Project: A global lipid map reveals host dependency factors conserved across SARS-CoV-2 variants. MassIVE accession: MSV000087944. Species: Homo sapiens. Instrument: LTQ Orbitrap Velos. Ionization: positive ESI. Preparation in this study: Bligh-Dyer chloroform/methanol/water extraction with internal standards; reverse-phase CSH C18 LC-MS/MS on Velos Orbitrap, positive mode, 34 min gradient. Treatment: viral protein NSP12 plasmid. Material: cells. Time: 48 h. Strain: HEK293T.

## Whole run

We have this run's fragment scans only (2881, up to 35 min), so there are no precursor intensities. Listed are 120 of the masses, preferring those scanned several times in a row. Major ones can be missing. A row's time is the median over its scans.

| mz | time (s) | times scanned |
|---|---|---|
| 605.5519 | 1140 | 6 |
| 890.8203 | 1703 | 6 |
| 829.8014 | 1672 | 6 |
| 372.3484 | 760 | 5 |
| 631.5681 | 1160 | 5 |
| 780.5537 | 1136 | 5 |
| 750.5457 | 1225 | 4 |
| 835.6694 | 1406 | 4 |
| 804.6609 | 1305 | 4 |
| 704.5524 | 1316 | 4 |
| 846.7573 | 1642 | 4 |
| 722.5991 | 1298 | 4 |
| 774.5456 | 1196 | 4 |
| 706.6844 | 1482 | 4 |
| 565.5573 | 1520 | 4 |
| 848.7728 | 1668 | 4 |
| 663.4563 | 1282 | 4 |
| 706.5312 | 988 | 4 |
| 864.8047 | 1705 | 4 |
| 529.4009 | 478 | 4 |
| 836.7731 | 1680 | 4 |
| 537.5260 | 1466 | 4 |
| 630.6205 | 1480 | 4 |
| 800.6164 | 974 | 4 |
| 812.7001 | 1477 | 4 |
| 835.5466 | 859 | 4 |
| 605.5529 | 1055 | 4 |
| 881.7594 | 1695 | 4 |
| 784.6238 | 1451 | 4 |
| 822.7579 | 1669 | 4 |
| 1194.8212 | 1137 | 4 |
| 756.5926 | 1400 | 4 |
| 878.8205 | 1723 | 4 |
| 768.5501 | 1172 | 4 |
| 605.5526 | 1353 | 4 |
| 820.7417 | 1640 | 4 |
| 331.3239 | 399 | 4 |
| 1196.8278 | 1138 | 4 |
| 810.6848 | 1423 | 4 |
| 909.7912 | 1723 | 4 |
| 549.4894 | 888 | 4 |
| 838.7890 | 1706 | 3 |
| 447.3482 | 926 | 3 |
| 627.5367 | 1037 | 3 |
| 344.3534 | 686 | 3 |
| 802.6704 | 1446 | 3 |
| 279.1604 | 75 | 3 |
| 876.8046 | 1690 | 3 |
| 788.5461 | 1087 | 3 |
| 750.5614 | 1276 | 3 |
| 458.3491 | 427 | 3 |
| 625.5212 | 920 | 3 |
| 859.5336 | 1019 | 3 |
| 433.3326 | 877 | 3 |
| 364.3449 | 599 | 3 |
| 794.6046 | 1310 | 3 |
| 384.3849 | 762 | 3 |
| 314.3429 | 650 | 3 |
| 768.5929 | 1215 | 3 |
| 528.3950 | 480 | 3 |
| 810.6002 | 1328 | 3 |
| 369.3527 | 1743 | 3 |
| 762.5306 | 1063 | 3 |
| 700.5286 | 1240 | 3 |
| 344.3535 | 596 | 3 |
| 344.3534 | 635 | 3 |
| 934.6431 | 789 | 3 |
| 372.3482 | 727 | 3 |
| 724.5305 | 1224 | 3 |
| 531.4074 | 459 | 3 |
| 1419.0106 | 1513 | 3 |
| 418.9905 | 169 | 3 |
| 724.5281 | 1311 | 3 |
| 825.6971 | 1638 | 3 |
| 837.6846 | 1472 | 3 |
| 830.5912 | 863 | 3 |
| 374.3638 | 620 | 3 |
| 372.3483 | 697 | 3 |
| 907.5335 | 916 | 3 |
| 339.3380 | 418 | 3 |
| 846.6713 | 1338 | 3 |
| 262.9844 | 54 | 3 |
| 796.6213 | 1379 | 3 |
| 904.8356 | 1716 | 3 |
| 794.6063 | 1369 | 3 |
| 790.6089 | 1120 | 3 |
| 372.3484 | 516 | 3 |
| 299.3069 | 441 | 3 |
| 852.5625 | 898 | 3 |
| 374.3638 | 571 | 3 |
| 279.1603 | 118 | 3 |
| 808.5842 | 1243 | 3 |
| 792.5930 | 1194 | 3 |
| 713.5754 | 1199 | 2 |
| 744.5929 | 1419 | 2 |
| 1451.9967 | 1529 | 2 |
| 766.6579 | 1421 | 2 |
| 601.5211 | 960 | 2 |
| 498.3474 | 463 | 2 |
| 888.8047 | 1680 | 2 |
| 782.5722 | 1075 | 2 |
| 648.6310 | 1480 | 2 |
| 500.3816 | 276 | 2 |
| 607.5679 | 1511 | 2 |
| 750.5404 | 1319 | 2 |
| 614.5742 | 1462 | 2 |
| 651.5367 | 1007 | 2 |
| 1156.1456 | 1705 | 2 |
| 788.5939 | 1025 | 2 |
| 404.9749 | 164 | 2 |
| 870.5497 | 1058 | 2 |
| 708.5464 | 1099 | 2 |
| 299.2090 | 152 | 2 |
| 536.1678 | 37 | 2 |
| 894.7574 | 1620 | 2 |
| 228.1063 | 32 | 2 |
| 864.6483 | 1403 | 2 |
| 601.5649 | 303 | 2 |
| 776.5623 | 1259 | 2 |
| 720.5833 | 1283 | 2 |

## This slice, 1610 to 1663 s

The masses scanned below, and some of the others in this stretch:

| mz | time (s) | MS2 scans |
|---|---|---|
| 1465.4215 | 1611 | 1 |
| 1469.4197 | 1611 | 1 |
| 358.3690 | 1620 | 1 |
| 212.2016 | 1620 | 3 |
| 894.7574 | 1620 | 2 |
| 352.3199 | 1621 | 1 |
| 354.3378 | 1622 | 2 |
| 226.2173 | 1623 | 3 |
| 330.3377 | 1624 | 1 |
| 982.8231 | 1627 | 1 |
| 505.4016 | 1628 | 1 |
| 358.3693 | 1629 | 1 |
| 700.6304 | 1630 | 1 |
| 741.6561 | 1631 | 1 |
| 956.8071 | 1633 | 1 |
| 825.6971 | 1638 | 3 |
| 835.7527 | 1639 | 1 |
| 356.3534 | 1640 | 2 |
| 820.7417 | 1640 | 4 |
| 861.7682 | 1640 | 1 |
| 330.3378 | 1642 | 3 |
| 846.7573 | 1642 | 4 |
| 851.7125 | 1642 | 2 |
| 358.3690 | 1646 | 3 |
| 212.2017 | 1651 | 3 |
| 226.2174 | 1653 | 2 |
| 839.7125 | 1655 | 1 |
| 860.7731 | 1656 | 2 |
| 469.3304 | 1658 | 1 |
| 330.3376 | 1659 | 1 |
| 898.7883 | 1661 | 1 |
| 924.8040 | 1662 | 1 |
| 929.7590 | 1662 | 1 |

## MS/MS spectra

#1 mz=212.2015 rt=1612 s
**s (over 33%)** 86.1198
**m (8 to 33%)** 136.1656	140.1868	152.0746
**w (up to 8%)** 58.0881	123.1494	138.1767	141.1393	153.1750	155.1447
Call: Tentative composition C13H26NO+. Some main peaks are unassigned, so the spectrum may be mixed.

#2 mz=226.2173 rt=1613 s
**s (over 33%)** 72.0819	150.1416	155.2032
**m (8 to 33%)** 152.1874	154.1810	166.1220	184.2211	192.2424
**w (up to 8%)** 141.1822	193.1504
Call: Tentative composition C14H28NO+. Confidence 0.80.
Annotated peaks: 72.0819 C4H10N+

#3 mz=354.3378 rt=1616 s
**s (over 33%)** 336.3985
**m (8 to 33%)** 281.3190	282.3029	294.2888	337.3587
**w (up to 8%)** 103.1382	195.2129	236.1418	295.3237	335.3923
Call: Tentative composition C22H44NO2+. This scan alone may not settle the call. Some main peaks are unassigned, so the spectrum may be mixed.

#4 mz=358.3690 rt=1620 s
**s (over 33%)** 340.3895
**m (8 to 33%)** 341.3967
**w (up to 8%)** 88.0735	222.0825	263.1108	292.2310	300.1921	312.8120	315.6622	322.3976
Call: Tentative composition C22H48NO2+. This scan alone may not settle the call.

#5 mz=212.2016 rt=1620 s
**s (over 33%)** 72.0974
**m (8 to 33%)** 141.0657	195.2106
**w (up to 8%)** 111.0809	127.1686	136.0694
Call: Tentative composition C13H26NO+. Some main peaks are unassigned, so the spectrum may be mixed.

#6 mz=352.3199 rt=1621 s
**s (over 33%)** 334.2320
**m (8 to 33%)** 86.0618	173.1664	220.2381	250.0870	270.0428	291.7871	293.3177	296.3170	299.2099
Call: Tentative composition C20H43NNaO2+. This ion alone may not settle the call. Some main peaks are unassigned, so the spectrum may be mixed.

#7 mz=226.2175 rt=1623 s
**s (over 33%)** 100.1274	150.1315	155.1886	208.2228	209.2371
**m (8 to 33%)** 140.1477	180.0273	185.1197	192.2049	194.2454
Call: Tentative composition C14H28NO+. This scan alone may not settle the call. Some main peaks are unassigned, so the spectrum may be mixed.

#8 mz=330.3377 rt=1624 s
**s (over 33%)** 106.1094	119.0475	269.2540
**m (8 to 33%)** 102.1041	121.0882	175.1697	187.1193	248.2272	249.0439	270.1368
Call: Tentative composition C20H44NO2+. Some main peaks are unassigned, so the spectrum may be mixed.

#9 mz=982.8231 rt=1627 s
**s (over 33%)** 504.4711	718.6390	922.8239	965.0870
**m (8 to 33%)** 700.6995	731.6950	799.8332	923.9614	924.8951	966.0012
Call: Tentative composition C58H113NO8P+. This ion alone may not settle the call.

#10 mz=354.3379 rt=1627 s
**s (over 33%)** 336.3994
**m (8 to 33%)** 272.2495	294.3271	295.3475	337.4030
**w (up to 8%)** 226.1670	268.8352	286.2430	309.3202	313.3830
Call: Tentative composition C22H44NO2+. Some main peaks are unassigned, so the spectrum may be mixed.

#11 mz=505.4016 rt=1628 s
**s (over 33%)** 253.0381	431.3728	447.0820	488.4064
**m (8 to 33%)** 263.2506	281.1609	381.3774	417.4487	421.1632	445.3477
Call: Tentative composition C30H53N2O4+. Some main peaks are unassigned, so the spectrum may be mixed.

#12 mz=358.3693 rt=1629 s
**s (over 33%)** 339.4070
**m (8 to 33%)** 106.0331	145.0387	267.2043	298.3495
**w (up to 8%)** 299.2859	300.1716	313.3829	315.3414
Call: Ion formula C22H48NO2+; adduct and structure open.

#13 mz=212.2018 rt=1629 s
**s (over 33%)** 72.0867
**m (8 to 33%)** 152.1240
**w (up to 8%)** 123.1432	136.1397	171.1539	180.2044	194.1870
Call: Tentative composition C13H26NO+. This scan alone may not settle the call. Some main peaks are unassigned, so the spectrum may be mixed.

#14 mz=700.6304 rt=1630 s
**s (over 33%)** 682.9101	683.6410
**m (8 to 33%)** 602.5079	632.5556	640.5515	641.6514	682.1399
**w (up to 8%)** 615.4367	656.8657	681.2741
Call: Tentative composition C42H86NO4S+. This scan alone may not settle the call. Some main peaks are unassigned, so the spectrum may be mixed.

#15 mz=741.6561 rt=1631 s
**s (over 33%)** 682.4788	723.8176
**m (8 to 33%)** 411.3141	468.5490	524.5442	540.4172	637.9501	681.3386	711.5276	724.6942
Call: Tentative composition C44H89N2O4S+. This ion alone may not settle the call.

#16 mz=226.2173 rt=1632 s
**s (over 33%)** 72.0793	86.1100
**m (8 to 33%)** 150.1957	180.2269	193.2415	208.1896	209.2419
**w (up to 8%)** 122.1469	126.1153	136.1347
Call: Tentative composition C14H28NO+. Some main peaks are unassigned, so the spectrum may be mixed.

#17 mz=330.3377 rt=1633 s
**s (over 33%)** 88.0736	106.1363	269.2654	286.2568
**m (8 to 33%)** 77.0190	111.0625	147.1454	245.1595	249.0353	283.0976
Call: Tentative composition C20H44NO2+. Some main peaks are unassigned, so the spectrum may be mixed.

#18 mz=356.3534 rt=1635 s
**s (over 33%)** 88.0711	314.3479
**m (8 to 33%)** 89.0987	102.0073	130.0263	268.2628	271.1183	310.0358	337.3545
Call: Tentative composition C22H46NO2+.

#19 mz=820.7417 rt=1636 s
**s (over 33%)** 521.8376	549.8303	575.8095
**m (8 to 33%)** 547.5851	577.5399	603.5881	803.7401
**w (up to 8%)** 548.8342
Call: Ion formula C51H98NO6+; adduct and structure open. This scan alone may not settle the call. Some main peaks are unassigned, so the spectrum may be mixed.

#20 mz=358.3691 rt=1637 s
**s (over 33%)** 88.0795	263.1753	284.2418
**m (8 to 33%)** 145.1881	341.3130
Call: Ion formula C22H48NO2+; adduct and structure open.

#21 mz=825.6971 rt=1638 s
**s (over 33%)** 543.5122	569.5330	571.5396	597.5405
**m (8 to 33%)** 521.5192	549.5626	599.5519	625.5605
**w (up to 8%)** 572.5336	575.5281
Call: Ion formula C51H94NaO6+; adduct and structure open. This scan alone may not settle the call.

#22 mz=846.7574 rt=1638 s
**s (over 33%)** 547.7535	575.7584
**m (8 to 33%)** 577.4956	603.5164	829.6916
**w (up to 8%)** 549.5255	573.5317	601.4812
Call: Tentative composition C53H100NO6+. Some main peaks are unassigned, so the spectrum may be mixed.

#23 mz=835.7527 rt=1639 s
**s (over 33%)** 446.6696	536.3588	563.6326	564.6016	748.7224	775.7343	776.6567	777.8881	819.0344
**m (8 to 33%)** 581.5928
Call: Tentative composition C51H99N2O6+. This ion alone may not settle the call.

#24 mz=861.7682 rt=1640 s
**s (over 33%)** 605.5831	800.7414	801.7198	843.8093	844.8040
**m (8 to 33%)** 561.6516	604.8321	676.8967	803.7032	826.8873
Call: Tentative composition C53H101N2O6+. This ion alone may not settle the call.

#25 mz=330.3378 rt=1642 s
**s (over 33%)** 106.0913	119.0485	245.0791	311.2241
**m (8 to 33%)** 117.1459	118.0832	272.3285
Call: Tentative composition C20H44NO2+. Some main peaks are unassigned, so the spectrum may be mixed.

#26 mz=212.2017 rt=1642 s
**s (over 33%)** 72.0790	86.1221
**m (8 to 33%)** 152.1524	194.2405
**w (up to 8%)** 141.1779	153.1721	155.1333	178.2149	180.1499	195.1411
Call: Tentative composition C13H26NO+. This scan alone may not settle the call. Some main peaks are unassigned, so the spectrum may be mixed.

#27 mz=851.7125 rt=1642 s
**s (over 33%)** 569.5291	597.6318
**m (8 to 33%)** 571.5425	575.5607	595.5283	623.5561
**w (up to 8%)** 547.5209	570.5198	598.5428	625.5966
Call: Likely formula C53H96O6 ([M+Na]+, ion C53H96NaO6+). Confidence 0.90. Likely class: Glycerolipids. This scan alone may not settle the call.
Annotated peaks: 569.5291 C37H70NaO2+ | 595.5283 C35H72NaO5+

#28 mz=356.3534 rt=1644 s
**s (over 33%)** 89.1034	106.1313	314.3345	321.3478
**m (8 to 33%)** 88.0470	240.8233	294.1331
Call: Ion formula C22H46NO2+; adduct and structure open. Some main peaks are unassigned, so the spectrum may be mixed.

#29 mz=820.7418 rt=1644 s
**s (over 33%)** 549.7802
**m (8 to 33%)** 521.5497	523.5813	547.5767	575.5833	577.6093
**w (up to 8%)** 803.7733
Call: Ion formula C51H98NO6+; adduct and structure open. This scan alone may not settle the call. Some main peaks are unassigned, so the spectrum may be mixed.

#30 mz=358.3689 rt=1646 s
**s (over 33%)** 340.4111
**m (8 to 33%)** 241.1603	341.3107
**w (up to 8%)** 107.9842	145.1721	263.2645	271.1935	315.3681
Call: Tentative composition C22H48NO2+.

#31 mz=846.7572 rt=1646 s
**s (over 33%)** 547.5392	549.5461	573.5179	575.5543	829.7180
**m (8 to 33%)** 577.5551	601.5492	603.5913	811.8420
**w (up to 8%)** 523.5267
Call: Appears at about the same time as scan 27, and the two masses fit one molecule, C53H96O6, as [M+Na]+ there and [M+NH4]+ here. That would make the ion C53H100NO6+.

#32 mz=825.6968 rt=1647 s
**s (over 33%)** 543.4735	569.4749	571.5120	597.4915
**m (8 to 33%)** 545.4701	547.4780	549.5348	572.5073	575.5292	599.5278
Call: Ion formula C51H94NaO6+; adduct and structure open. This scan alone may not settle the call.

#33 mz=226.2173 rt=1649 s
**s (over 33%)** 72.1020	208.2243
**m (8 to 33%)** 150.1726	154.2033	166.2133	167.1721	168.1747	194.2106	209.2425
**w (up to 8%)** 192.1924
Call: Tentative composition C14H28NO+. This scan alone may not settle the call. Some main peaks are unassigned, so the spectrum may be mixed.

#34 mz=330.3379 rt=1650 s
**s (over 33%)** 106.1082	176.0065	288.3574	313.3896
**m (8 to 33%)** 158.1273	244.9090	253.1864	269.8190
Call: Tentative composition C20H44NO2+. Some main peaks are unassigned, so the spectrum may be mixed.

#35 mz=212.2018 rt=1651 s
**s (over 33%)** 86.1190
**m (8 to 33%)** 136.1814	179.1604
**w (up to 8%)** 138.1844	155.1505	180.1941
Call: Tentative composition C13H26NO+. Some main peaks are unassigned, so the spectrum may be mixed.

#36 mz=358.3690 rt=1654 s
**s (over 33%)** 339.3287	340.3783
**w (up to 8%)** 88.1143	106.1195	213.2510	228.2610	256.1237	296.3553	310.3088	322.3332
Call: Tentative composition C22H48NO2+.

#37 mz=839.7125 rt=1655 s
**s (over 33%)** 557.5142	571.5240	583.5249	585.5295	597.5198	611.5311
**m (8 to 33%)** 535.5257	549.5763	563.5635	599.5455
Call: Tentative composition C52H96NaO6+. This ion alone may not settle the call.

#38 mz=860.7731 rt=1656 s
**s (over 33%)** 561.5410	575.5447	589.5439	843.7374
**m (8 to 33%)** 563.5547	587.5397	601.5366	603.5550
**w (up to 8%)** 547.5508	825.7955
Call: Tentative composition C54H102NO6+.

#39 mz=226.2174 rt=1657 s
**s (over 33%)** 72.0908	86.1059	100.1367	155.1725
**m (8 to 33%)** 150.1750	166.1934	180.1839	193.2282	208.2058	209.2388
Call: Tentative composition C14H28NO+. This scan alone may not settle the call. Some main peaks are unassigned, so the spectrum may be mixed.

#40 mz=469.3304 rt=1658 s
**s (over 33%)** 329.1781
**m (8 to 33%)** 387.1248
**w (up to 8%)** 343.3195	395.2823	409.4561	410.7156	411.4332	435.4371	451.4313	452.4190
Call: Tentative composition C28H46NaO4+. This scan alone may not settle the call. Some main peaks are unassigned, so the spectrum may be mixed.

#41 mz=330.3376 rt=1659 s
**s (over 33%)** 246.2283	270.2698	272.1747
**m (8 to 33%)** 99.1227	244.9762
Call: Ion formula C20H44NO2+; adduct and structure open. Some main peaks are unassigned, so the spectrum may be mixed.

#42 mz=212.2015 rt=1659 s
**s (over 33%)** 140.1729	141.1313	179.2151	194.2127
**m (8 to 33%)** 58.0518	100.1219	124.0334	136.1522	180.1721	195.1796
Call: Tentative composition C13H26NO+. Some main peaks are unassigned, so the spectrum may be mixed.

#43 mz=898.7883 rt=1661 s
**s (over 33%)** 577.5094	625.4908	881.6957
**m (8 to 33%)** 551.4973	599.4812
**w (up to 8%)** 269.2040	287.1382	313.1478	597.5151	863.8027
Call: Ion formula C57H104NO6+; adduct and structure open. This scan alone may not settle the call. Some main peaks are unassigned, so the spectrum may be mixed.

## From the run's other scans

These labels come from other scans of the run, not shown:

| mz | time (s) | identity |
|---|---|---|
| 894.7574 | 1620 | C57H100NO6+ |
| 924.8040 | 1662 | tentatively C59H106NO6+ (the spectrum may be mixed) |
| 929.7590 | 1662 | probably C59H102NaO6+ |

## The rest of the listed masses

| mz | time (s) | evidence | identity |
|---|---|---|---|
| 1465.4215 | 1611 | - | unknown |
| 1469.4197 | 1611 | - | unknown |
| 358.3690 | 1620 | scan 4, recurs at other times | tentatively C22H48NO2+ (perhaps background, or a peak's tail) |
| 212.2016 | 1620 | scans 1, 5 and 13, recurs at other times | tentatively C13H26NO+ (the spectrum may be mixed) (perhaps background, or a peak's tail) |
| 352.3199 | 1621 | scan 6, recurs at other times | tentatively C20H43NNaO2+ (the spectrum may be mixed) (perhaps background, or a peak's tail) |
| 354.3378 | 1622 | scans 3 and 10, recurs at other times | tentatively C22H44NO2+ (the spectrum may be mixed) (perhaps background, or a peak's tail) |
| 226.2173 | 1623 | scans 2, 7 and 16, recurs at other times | tentatively C14H28NO+ (perhaps background, or a peak's tail) |
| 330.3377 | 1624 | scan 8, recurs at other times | tentatively C20H44NO2+ (the spectrum may be mixed) (perhaps background, or a peak's tail) |
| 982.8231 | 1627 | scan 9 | tentatively C58H113NO8P+ |
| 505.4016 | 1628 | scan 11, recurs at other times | tentatively C30H53N2O4+ (the spectrum may be mixed) (perhaps background, or a peak's tail) |
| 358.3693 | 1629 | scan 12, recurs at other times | probably C22H48NO2+ (perhaps background, or a peak's tail) |
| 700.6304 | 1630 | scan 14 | tentatively C42H86NO4S+ (the spectrum may be mixed) |
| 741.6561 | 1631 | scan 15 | tentatively C44H89N2O4S+ |
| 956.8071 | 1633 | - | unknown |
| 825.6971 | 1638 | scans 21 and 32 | probably C51H94NaO6+ |
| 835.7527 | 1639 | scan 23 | tentatively C51H99N2O6+ |
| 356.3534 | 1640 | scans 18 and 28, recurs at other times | tentatively C22H46NO2+ (perhaps background, or a peak's tail) |
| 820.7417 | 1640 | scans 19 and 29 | probably C51H98NO6+ (the spectrum may be mixed) |
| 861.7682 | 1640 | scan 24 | tentatively C53H101N2O6+ |
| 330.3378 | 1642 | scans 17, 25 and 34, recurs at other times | tentatively C20H44NO2+ (the spectrum may be mixed) (perhaps background, or a peak's tail) |
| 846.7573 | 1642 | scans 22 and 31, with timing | probably [M+NH4]+ of the molecule that gives 851.7125 (C53H96O6) |
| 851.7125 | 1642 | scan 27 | probably C53H96O6 [M+Na]+ |
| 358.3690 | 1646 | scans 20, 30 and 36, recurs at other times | probably C22H48NO2+ (perhaps background, or a peak's tail) |
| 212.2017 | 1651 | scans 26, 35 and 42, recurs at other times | tentatively C13H26NO+ (the spectrum may be mixed) (perhaps background, or a peak's tail) |
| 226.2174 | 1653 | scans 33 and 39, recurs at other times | tentatively C14H28NO+ (the spectrum may be mixed) (perhaps background, or a peak's tail) |
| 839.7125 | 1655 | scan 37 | tentatively C52H96NaO6+ |
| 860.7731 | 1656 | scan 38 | tentatively C54H102NO6+ |
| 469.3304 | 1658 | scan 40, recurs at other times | tentatively C28H46NaO4+ (the spectrum may be mixed) (perhaps background, or a peak's tail) |
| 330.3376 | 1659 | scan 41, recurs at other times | probably C20H44NO2+ (the spectrum may be mixed) (perhaps background, or a peak's tail) |
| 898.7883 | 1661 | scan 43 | probably C57H104NO6+ (the spectrum may be mixed) |

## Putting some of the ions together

- At 1642 s, 2 masses probably come from one molecule, C53H96O6: 851.7125 [M+Na]+ and 846.7573 [M+NH4]+.